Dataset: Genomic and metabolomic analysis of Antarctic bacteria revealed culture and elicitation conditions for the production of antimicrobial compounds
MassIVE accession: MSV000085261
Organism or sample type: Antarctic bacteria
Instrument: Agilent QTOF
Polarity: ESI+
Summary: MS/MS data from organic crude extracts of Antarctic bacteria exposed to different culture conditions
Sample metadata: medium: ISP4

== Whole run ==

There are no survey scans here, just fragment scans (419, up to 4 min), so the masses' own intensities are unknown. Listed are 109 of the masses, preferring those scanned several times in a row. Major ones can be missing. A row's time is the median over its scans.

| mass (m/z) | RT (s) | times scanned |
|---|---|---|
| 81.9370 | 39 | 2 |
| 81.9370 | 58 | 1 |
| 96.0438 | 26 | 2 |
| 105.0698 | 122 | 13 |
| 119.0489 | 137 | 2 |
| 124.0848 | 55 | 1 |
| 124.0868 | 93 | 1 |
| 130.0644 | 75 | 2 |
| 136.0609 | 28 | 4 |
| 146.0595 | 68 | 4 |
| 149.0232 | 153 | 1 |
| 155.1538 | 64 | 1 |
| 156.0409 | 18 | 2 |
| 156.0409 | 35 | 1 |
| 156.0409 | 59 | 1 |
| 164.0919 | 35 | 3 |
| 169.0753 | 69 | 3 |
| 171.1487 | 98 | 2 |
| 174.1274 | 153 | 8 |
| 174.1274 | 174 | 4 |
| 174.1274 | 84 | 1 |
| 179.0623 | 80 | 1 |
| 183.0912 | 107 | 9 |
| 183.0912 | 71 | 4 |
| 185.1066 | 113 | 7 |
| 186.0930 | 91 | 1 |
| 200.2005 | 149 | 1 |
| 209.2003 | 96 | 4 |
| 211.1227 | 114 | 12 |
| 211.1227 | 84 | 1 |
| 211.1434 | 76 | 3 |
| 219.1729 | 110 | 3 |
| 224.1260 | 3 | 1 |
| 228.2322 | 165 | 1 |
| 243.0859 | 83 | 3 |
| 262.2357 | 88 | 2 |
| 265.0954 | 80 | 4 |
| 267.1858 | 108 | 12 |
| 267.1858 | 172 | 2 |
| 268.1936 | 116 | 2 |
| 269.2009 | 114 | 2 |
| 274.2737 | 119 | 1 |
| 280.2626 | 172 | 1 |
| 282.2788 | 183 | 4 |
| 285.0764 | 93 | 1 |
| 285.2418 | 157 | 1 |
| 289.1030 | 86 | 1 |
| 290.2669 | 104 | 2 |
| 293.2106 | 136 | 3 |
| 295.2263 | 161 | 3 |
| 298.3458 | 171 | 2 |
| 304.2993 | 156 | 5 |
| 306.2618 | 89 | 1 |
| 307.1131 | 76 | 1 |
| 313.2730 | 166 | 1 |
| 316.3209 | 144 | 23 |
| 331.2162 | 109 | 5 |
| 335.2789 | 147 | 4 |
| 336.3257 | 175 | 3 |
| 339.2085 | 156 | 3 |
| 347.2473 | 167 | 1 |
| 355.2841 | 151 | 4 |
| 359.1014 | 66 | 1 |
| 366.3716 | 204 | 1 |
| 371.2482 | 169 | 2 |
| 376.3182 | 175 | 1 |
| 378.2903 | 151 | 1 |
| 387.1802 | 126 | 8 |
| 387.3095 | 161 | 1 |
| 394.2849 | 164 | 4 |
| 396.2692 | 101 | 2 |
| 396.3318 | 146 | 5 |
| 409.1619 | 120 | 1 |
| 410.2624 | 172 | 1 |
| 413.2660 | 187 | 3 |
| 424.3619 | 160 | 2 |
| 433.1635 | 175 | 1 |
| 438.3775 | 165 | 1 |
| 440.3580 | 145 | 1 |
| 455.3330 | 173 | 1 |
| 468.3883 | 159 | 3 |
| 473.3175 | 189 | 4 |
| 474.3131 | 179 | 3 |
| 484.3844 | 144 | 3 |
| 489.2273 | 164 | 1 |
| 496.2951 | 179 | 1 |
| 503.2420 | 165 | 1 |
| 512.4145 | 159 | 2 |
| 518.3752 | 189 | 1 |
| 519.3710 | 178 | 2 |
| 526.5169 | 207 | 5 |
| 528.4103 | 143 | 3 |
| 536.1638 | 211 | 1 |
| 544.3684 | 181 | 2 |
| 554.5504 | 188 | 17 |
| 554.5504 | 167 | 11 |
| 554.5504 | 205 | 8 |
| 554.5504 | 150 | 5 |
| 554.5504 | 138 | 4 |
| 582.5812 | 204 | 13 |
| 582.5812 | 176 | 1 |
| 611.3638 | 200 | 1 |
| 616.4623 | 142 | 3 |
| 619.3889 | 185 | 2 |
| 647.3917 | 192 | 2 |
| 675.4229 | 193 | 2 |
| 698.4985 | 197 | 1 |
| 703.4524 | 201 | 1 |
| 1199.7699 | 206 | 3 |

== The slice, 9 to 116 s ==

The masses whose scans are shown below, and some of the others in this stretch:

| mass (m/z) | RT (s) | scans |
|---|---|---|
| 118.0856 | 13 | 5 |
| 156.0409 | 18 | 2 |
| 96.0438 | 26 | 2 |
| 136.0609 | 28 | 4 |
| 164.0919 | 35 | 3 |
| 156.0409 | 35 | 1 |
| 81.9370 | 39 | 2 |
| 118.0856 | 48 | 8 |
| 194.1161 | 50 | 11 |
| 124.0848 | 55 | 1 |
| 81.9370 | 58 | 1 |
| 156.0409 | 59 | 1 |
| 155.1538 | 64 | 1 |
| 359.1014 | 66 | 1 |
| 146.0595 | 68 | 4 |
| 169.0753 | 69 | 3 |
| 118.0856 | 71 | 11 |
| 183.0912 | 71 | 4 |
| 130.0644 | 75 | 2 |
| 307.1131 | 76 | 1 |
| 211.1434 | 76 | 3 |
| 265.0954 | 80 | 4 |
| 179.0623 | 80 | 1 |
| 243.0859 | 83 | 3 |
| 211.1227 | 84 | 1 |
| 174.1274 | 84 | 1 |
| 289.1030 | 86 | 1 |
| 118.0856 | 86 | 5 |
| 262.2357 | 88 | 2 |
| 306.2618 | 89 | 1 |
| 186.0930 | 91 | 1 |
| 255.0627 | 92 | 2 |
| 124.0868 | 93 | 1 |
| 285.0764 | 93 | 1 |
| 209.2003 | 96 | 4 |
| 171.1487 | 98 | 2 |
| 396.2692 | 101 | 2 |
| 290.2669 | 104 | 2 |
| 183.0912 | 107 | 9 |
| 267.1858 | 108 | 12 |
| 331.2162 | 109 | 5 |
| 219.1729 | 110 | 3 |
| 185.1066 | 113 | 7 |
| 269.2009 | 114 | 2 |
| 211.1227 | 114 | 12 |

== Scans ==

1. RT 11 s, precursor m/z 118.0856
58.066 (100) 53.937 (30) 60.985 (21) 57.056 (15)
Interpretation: Composition C5H12NO2+; not identified further.
Assigned peaks: m/z 58.066 C3H8N+ (C2H4O2 lost)

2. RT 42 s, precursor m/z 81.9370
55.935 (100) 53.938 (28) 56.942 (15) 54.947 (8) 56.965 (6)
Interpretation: Reads as inorganic or metal-containing ion.

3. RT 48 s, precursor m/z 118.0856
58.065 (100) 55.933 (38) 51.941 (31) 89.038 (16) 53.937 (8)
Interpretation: Composition C5H12NO2+; not identified further.
Assigned peaks: m/z 58.065 C3H8N+ (C2H4O2 lost)

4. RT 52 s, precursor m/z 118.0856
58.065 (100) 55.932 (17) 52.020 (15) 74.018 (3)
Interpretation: Composition C5H12NO2+; not identified further.
Assigned peaks: m/z 52.020 C3H2N+; m/z 58.065 C3H8N+ (C2H4O2 lost)

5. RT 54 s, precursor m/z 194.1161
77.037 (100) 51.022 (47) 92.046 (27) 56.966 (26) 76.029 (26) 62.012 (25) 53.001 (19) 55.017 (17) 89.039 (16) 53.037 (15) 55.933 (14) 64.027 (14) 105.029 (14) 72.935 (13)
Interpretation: C11H16NO2+; most likely C11H15NO2 as [M+H]+. No structure assigned.
Assigned peaks: m/z 51.022 C4H3+; m/z 53.001 C3HO+; m/z 55.017 C3H3O+; m/z 77.037 C6H5+; m/z 89.039 C7H5+

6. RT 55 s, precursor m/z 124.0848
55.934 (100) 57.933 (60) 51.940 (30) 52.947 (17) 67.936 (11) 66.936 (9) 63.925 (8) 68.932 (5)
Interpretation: Reads as inorganic or metal-containing ion.

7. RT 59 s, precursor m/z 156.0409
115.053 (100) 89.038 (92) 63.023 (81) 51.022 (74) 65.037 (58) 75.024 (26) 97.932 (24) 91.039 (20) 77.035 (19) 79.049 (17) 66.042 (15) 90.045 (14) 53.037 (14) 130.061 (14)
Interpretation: Small ions: 91.039 C3H7O3+, 63.023 C5H3+.

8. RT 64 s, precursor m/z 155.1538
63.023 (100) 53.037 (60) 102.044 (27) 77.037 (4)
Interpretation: C9H19N2+; most likely C9H18N2 as [M+H]+. No structure assigned.
Assigned peaks: m/z 53.037 C4H5+; m/z 63.023 C5H3+; m/z 77.037 C6H5+
Structure candidates for C9H18N2 [M+H]+, most likely first: [(2Z)-cyclonon-2-en-1-yl]hydrazine, NNC1C=CCCCCCC1 0.34; not listed 0.66

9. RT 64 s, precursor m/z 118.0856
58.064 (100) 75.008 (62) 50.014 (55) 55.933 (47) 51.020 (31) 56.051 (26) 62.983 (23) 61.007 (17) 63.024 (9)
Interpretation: Ion formula probably C5H12NO2+.
Assigned peaks: m/z 56.051 C3H6N+ (C2H6O2 lost); m/z 58.064 C3H8N+ (C2H4O2 lost)

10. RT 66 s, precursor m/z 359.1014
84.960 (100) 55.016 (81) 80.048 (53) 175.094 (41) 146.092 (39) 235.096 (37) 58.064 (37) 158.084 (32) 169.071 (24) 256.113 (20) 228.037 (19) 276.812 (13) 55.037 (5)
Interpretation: Small ions: 58.064 C3H8N+, 55.016 C3H3O+.

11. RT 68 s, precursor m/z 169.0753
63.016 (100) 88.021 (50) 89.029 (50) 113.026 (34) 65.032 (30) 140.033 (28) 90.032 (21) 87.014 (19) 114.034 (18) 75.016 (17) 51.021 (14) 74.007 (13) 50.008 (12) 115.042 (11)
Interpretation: Composition C11H9N2+; not identified further. This scan alone may not settle the call. Some main peaks are unassigned, so the spectrum may be mixed.

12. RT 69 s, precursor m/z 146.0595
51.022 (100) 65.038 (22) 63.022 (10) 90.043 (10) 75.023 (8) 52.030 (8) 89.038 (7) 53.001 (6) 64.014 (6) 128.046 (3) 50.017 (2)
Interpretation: Composition C9H8NO+; not identified further.
Assigned peaks: m/z 51.022 C4H3+ (C5H5NO lost); m/z 53.001 C3HO+ (C6H7N lost); m/z 63.022 C5H3+ (C4H5NO lost); m/z 65.038 C5H5+ (C4H3NO lost); m/z 89.038 C7H5+ (C2H3NO lost)

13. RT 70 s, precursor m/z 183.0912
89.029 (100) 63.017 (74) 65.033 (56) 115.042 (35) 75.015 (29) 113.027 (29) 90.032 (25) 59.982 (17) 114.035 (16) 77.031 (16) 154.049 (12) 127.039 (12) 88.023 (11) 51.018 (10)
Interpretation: Ion formula probably C12H11N2+. This scan alone may not settle the call. Some main peaks are unassigned, so the spectrum may be mixed.

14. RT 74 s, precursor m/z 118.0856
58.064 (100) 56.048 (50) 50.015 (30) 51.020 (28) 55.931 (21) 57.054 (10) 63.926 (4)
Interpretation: Composition C5H12NO2+; not identified further.
Assigned peaks: m/z 56.048 C3H6N+ (C2H6O2 lost); m/z 58.064 C3H8N+ (C2H4O2 lost)

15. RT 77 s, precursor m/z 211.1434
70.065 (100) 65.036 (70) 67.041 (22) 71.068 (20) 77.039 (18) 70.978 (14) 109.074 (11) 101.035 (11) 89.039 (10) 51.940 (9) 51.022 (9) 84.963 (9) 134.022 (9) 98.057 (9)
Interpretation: C11H19N2O2+; most likely C11H18N2O2 as [M+H]+. No structure assigned.

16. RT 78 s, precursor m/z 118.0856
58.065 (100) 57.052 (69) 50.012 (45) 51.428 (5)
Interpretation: Composition C5H12NO2+; not identified further. Some main peaks are unassigned, so the spectrum may be mixed.

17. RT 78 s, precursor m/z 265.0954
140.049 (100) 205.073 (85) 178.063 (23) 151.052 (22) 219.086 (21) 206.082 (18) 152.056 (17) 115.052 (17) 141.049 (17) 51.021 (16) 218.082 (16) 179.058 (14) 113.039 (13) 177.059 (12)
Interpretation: C16H13N2O2+; most likely C16H12N2O2 as [M+H]+. No structure assigned.

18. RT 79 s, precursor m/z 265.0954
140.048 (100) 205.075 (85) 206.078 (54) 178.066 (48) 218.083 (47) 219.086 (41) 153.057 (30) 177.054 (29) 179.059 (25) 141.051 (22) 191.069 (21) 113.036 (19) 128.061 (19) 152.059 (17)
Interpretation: C16H13N2O2+; most likely C16H12N2O2 as [M+H]+. No structure assigned.
Assigned peaks: m/z 140.048 C10H6N+; m/z 179.059 C12H7N2+ (C4H6O2 lost); m/z 205.075 C14H9N2+ (C2H4O2 lost)
Structure candidates for C16H12N2O2 [M+H]+, most likely first: Perlolyrine, OCc1ccc(-c2nccc3c2[nH]c2ccccc23)o1 0.21; 2-(1H-indolizino[8,7-b]indol-2-yl)acetic acid, O=C(O)CC1=Cn2ccc3c4ccccc4nc-3c2C1 0.07; [2-(9H-pyrido[3,4-b]indol-1-yl)furan-3-yl]methanol, OCc1ccoc1-c1nccc2c1[nH]c1ccccc12 0.03; not listed 0.69

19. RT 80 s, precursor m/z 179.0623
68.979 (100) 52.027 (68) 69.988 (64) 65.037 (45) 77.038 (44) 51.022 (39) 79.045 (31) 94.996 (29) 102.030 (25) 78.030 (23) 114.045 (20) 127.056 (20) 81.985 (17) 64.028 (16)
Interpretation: Tentatively N,N-dimethyl-1,3-benzothiazol-2-amine, CN(C)c1nc2ccccc2s1 (C9H10N2S, [M+H]+).
Assigned peaks: m/z 51.022 C4H3+; m/z 65.037 C5H5+; m/z 68.979 C3HS+; m/z 77.038 C6H5+; m/z 94.996 C5H3S+ (C4H8N2 lost)
Structure candidates for C9H10N2S [M+H]+, most likely first: N,N-dimethyl-1,3-benzothiazol-2-amine, CN(C)c1nc2ccccc2s1 0.57; not listed 0.43

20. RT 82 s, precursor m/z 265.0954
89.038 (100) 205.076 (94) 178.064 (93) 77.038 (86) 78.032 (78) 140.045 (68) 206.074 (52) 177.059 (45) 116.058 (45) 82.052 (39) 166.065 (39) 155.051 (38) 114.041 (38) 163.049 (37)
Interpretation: Ion formula probably C16H13N2O2+.
Assigned peaks: m/z 77.038 C6H5+; m/z 78.032 C5H4N+; m/z 89.038 C7H5+; m/z 163.049 C8H7N2O2+; m/z 166.065 C12H8N+ (C4H5NO2 lost); m/z 178.064 C13H8N+ (C3H5NO2 lost); m/z 205.076 C14H9N2+ (C2H4O2 lost)
Structure candidates for C16H12N2O2 [M+H]+, most likely first: Perlolyrine, OCc1ccc(-c2nccc3c2[nH]c2ccccc23)o1 0.33; not listed 0.67

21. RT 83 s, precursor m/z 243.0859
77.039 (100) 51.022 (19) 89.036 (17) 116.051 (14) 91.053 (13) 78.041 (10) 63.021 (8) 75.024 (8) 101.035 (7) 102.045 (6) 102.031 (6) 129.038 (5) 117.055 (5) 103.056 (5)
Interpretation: C12H10N4O2, [M+H]+: lumichrome or an isomer (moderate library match). Cc1cc2nc3[nH]c(=O)[nH]c(=O)c3nc2cc1C. (Organoheterocyclic compounds / Pteridines and derivatives).
Assigned peaks: m/z 51.022 C4H3+; m/z 63.021 C5H3+; m/z 77.039 C6H5+; m/z 91.053 C7H7+; m/z 101.035 C3H5N2O2+

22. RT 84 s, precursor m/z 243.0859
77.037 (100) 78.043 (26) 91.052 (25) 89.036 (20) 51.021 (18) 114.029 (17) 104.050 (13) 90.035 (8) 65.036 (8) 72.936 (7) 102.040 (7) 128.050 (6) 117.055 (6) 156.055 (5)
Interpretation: [M+H]+ of C12H10N4O2. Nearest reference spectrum lumichrome, c1(C)cc2nc3c(=O)[nH]c(=O)[nH]c3nc2cc1C; the fit is partial, so an isomer is as likely.
Assigned peaks: m/z 51.021 C4H3+; m/z 77.037 C6H5+; m/z 89.036 C2H5N2O2+; m/z 90.035 C6H4N+; m/z 104.050 C7H6N+; m/z 128.050 C9H6N+; m/z 156.055 C9H6N3+ (C3H5NO2 lost)

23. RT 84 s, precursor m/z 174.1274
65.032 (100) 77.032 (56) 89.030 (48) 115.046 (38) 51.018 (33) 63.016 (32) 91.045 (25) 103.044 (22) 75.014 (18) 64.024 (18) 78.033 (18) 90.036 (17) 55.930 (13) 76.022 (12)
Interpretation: Ion formula probably C12H16N+. Some main peaks are unassigned, so the spectrum may be mixed.

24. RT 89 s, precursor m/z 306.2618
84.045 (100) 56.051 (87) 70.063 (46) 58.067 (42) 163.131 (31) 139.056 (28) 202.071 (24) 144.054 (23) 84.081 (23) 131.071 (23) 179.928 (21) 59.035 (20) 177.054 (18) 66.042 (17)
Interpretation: Ion formula probably C16H36NO4+. This scan alone may not settle the call.

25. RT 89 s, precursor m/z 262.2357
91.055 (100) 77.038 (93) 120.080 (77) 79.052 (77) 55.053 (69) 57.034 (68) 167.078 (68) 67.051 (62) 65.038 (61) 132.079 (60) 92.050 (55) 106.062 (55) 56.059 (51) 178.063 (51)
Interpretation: Ion formula probably C14H32NO3+. This scan alone may not settle the call.

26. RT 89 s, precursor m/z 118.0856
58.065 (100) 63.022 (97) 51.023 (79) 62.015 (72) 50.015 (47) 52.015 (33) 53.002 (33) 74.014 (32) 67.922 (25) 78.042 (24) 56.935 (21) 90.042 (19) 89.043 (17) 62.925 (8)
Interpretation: Ion formula probably C5H12NO2+.

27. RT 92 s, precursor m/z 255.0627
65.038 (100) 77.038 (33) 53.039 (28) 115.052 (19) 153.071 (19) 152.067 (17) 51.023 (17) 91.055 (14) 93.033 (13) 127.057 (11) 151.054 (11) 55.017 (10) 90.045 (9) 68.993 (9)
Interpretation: C15H11O4+; most likely C15H10O4 as [M+H]+. No structure assigned.
Assigned peaks: m/z 51.023 C4H3+; m/z 53.039 C4H5+; m/z 55.017 C3H3O+; m/z 65.038 C5H5+; m/z 77.038 C6H5+; m/z 91.055 C7H7+; m/z 93.033 C6H5O+; m/z 151.054 C12H7+

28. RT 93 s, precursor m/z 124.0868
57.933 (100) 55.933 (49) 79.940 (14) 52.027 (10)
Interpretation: Reads as inorganic or metal-containing ion. This scan alone may not settle the call.

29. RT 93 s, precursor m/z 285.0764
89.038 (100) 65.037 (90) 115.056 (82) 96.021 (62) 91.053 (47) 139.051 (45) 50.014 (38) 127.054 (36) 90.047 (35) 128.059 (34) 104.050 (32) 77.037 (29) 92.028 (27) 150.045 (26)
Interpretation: Ion formula probably C16H13O5+.
Assigned peaks: m/z 65.037 C5H5+; m/z 77.037 C6H5+; m/z 89.038 C7H5+; m/z 91.053 C7H7+; m/z 127.054 C10H7+

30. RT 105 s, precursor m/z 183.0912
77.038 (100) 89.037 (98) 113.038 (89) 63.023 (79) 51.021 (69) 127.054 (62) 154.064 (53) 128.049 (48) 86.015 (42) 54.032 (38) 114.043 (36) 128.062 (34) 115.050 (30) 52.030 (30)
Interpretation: C12H11N2+; most likely C12H10N2 as [M+H]+. No structure assigned.
Assigned peaks: m/z 51.021 C4H3+; m/z 63.023 C5H3+; m/z 77.038 C6H5+; m/z 89.037 C7H5+ (C5H6N2 lost); m/z 113.038 C9H5+ (C3H6N2 lost); m/z 127.054 C10H7+ (C2H4N2 lost); m/z 128.049 C9H6N+ (C3H5N lost); m/z 154.064 C11H8N+ (CH3N lost)

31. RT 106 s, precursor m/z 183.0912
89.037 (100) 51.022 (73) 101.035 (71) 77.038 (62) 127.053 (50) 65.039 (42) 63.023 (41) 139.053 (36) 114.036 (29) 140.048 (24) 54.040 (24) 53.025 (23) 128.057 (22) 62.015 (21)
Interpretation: C12H11N2+; most likely C12H10N2 as [M+H]+. No structure assigned.
Assigned peaks: m/z 51.022 C4H3+; m/z 63.023 C5H3+; m/z 65.039 C5H5+; m/z 77.038 C6H5+; m/z 89.037 C7H5+ (C5H6N2 lost); m/z 127.053 C10H7+ (C2H4N2 lost); m/z 139.053 C11H7+ (CH4N2 lost); m/z 140.048 C10H6N+ (C2H5N lost)

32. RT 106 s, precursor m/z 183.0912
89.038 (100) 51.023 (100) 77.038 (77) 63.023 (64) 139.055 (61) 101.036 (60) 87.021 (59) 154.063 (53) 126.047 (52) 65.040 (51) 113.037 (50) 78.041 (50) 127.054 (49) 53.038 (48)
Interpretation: C12H11N2+; most likely C12H10N2 as [M+H]+. No structure assigned.
Assigned peaks: m/z 51.023 C4H3+; m/z 53.038 C4H5+; m/z 63.023 C5H3+; m/z 65.040 C5H5+; m/z 77.038 C6H5+; m/z 89.038 C7H5+ (C5H6N2 lost); m/z 113.037 C9H5+ (C3H6N2 lost); m/z 127.054 C10H7+ (C2H4N2 lost); m/z 139.055 C11H7+ (CH4N2 lost); m/z 154.063 C11H8N+ (CH3N lost)
Structure candidates for C12H10N2 [M+H]+, most likely first: 5,10-dihydrophenazine, c1ccc2c(c1)Nc1ccccc1N2 0.07; 9H-carbazol-3-amine, Nc1ccc2[nH]c3ccccc3c2c1 0.05; not listed 0.88

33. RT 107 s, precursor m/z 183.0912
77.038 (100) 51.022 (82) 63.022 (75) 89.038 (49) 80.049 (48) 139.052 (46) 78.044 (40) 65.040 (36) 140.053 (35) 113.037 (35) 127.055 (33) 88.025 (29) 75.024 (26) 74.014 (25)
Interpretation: C12H11N2+; most likely C12H10N2 as [M+H]+. No structure assigned.
Assigned peaks: m/z 51.022 C4H3+; m/z 63.022 C5H3+; m/z 77.038 C6H5+; m/z 80.049 C5H6N+; m/z 89.038 C7H5+ (C5H6N2 lost); m/z 113.037 C9H5+ (C3H6N2 lost); m/z 127.055 C10H7+ (C2H4N2 lost)
Structure candidates for C12H10N2 [M+H]+, most likely first: 5,10-dihydrophenazine, c1ccc2c(c1)Nc1ccccc1N2 0.07; 9H-carbazol-3-amine, Nc1ccc2[nH]c3ccccc3c2c1 0.05; not listed 0.88

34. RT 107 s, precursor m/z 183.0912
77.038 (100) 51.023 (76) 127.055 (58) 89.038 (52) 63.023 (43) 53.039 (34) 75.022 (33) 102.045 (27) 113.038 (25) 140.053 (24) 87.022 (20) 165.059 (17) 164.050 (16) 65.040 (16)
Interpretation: C12H11N2+; most likely C12H10N2 as [M+H]+. No structure assigned.
Assigned peaks: m/z 51.023 C4H3+; m/z 53.039 C4H5+; m/z 63.023 C5H3+; m/z 77.038 C6H5+; m/z 89.038 C7H5+ (C5H6N2 lost); m/z 113.038 C9H5+ (C3H6N2 lost); m/z 127.055 C10H7+ (C2H4N2 lost)
Structure candidates for C12H10N2 [M+H]+, most likely first: 5,10-dihydrophenazine, c1ccc2c(c1)Nc1ccccc1N2 0.07; 9H-carbazol-3-amine, Nc1ccc2[nH]c3ccccc3c2c1 0.05; not listed 0.88

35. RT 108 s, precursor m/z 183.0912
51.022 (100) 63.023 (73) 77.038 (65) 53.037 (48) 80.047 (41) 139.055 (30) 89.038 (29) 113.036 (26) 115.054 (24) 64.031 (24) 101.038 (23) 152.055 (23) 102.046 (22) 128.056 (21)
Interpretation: C12H11N2+; most likely C12H10N2 as [M+H]+. No structure assigned.
Assigned peaks: m/z 51.022 C4H3+; m/z 53.037 C4H5+; m/z 63.023 C5H3+; m/z 77.038 C6H5+; m/z 89.038 C7H5+ (C5H6N2 lost); m/z 101.038 C8H5+ (C4H6N2 lost); m/z 115.054 C9H7+ (C3H4N2 lost); m/z 139.055 C11H7+ (CH4N2 lost)
Structure candidates for C12H10N2 [M+H]+, most likely first: 5,10-dihydrophenazine, c1ccc2c(c1)Nc1ccccc1N2 0.20; 9H-carbazol-3-amine, Nc1ccc2[nH]c3ccccc3c2c1 0.05; not listed 0.75

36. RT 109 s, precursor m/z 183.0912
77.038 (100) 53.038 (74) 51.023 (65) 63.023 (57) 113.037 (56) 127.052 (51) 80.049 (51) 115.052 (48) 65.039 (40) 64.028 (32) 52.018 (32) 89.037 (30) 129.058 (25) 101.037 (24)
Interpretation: C12H11N2+; most likely C12H10N2 as [M+H]+. No structure assigned.
Assigned peaks: m/z 51.023 C4H3+; m/z 52.018 C3H2N+; m/z 53.038 C4H5+; m/z 63.023 C5H3+; m/z 65.039 C5H5+; m/z 77.038 C6H5+; m/z 80.049 C5H6N+; m/z 89.037 C7H5+ (C5H6N2 lost); m/z 113.037 C9H5+ (C3H6N2 lost)
Structure candidates for C12H10N2 [M+H]+, most likely first: 5,10-dihydrophenazine, c1ccc2c(c1)Nc1ccccc1N2 0.25; 4-N-phenylcyclohexa-2,5-diene-1,4-diimine, N=C1C=CC(=Nc2ccccc2)C=C1 0.04; 9H-carbazol-3-amine, Nc1ccc2[nH]c3ccccc3c2c1 0.04; not listed 0.67

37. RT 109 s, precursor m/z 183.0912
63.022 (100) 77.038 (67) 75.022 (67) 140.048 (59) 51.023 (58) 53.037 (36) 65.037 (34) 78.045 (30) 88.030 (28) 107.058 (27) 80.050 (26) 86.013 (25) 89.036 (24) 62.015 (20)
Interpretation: C12H11N2+; most likely C12H10N2 as [M+H]+. No structure assigned.
Assigned peaks: m/z 51.023 C4H3+; m/z 53.037 C4H5+; m/z 63.022 C5H3+; m/z 65.037 C5H5+; m/z 77.038 C6H5+; m/z 80.050 C5H6N+; m/z 140.048 C10H6N+ (C2H5N lost)
Structure candidates for C12H10N2 [M+H]+, most likely first: 5,10-dihydrophenazine, c1ccc2c(c1)Nc1ccccc1N2 0.07; 9H-carbazol-3-amine, Nc1ccc2[nH]c3ccccc3c2c1 0.05; not listed 0.88

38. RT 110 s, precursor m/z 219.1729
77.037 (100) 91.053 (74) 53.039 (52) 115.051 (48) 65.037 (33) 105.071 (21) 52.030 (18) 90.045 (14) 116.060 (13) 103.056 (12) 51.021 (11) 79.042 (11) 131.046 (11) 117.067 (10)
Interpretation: Composition C15H23O+; not identified further.
Assigned peaks: m/z 51.021 C4H3+; m/z 53.039 C4H5+; m/z 65.037 C5H5+; m/z 77.037 C6H5+; m/z 91.053 C7H7+

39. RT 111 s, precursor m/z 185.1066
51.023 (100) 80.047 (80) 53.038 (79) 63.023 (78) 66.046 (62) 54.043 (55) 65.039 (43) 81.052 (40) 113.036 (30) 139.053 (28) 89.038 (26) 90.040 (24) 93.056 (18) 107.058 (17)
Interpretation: C12H13N2+; most likely C12H12N2 as [M+H]+. No structure assigned.
Assigned peaks: m/z 51.023 C4H3+; m/z 53.038 C4H5+; m/z 63.023 C5H3+; m/z 65.039 C5H5+; m/z 89.038 C7H5+ (C5H8N2 lost); m/z 139.053 C11H7+ (CH6N2 lost)

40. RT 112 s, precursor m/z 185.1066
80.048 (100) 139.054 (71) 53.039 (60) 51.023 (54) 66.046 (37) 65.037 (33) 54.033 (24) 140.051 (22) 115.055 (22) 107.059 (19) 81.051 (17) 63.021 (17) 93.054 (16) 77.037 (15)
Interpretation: C12H13N2+; most likely C12H12N2 as [M+H]+. No structure assigned.
Assigned peaks: m/z 51.023 C4H3+; m/z 53.039 C4H5+; m/z 54.033 C3H4N+; m/z 65.037 C5H5+; m/z 77.037 C6H5+; m/z 80.048 C5H6N+; m/z 107.059 C6H7N2+ (C6H6 lost); m/z 115.055 C9H7+ (C3H6N2 lost); m/z 139.054 C11H7+ (CH6N2 lost)

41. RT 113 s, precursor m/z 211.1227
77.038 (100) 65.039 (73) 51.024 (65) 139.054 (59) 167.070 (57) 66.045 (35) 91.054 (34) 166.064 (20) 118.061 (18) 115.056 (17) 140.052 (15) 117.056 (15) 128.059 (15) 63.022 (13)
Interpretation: C14H15N2+; most likely C14H14N2 as [M+H]+. No structure assigned.
Assigned peaks: m/z 51.024 C4H3+; m/z 63.022 C5H3+; m/z 65.039 C5H5+; m/z 77.038 C6H5+; m/z 91.054 C7H7+; m/z 139.054 C11H7+ (C3H8N2 lost); m/z 166.064 C12H8N+ (C2H7N lost)
Structure candidates for C14H14N2 [M+H]+, most likely first: N,N-diphenylaziridin-1-amine, c1ccc(N(c2ccccc2)N2CC2)cc1 0.07; 2-ethenyl-1,1-diphenylhydrazine, C=CNN(c1ccccc1)c1ccccc1 0.05; not listed 0.88

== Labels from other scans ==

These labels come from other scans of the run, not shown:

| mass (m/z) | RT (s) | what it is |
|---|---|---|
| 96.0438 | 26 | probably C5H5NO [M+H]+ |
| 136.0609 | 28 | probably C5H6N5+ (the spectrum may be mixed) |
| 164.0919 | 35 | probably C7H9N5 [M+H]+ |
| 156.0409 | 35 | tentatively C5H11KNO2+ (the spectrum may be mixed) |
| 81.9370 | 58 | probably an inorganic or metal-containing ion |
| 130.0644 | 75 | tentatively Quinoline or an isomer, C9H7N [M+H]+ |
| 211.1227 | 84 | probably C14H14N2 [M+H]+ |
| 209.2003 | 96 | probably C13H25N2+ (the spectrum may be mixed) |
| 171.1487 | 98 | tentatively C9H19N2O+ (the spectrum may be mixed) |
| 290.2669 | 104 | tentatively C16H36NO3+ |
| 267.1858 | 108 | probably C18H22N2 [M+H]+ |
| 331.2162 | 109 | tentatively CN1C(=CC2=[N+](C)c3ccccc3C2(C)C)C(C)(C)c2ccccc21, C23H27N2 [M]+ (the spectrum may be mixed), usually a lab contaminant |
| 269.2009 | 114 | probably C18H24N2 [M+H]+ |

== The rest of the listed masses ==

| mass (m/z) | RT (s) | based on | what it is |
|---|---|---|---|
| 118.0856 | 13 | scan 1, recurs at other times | C5H12NO2+ (perhaps background, or a peak's tail) |
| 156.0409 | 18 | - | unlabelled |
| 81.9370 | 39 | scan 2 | probably an inorganic or metal-containing ion |
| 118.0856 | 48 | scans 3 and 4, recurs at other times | C5H12NO2+ (perhaps background, or a peak's tail) |
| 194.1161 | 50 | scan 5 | probably C11H15NO2 [M+H]+ |
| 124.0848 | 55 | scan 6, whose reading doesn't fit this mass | unlabelled |
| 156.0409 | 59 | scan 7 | unlabelled |
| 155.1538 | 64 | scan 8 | probably C9H18N2 [M+H]+ |
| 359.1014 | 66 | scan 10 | unlabelled |
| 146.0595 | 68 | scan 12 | C9H8NO+ |
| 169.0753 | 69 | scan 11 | probably C11H9N2+ (the spectrum may be mixed) |
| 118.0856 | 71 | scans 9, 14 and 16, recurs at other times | tentatively C5H12NO2+ (perhaps background, or a peak's tail) |
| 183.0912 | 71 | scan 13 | tentatively C12H11N2+ (the spectrum may be mixed) |
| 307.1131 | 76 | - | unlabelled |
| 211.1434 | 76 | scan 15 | probably C11H18N2O2 [M+H]+ |
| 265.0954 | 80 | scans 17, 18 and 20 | probably C16H12N2O2 [M+H]+ |
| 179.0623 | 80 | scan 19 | tentatively N,N-dimethyl-1,3-benzothiazol-2-amine, C9H10N2S [M+H]+, usually a lab contaminant |
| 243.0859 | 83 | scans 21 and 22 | tentatively lumichrome or an isomer, C12H10N4O2 [M+H]+ |
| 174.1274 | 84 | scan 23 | tentatively C12H16N+ (the spectrum may be mixed) |
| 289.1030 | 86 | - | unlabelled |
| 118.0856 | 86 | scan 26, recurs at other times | tentatively C5H12NO2+ (perhaps background, or a peak's tail) |
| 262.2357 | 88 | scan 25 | tentatively C14H32NO3+ |
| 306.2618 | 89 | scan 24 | tentatively C16H36NO4+ |
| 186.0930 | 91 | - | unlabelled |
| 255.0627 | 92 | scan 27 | probably C15H10O4 [M+H]+ |
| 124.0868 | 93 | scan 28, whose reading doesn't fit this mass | unlabelled |
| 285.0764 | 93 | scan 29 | tentatively C16H13O5+ |
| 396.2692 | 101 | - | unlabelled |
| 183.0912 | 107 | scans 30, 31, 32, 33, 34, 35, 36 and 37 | probably C12H10N2 [M+H]+ |
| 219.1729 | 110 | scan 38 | C15H23O+ |
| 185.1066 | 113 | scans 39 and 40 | probably C12H12N2 [M+H]+ |
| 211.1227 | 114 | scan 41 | probably C14H14N2 [M+H]+ |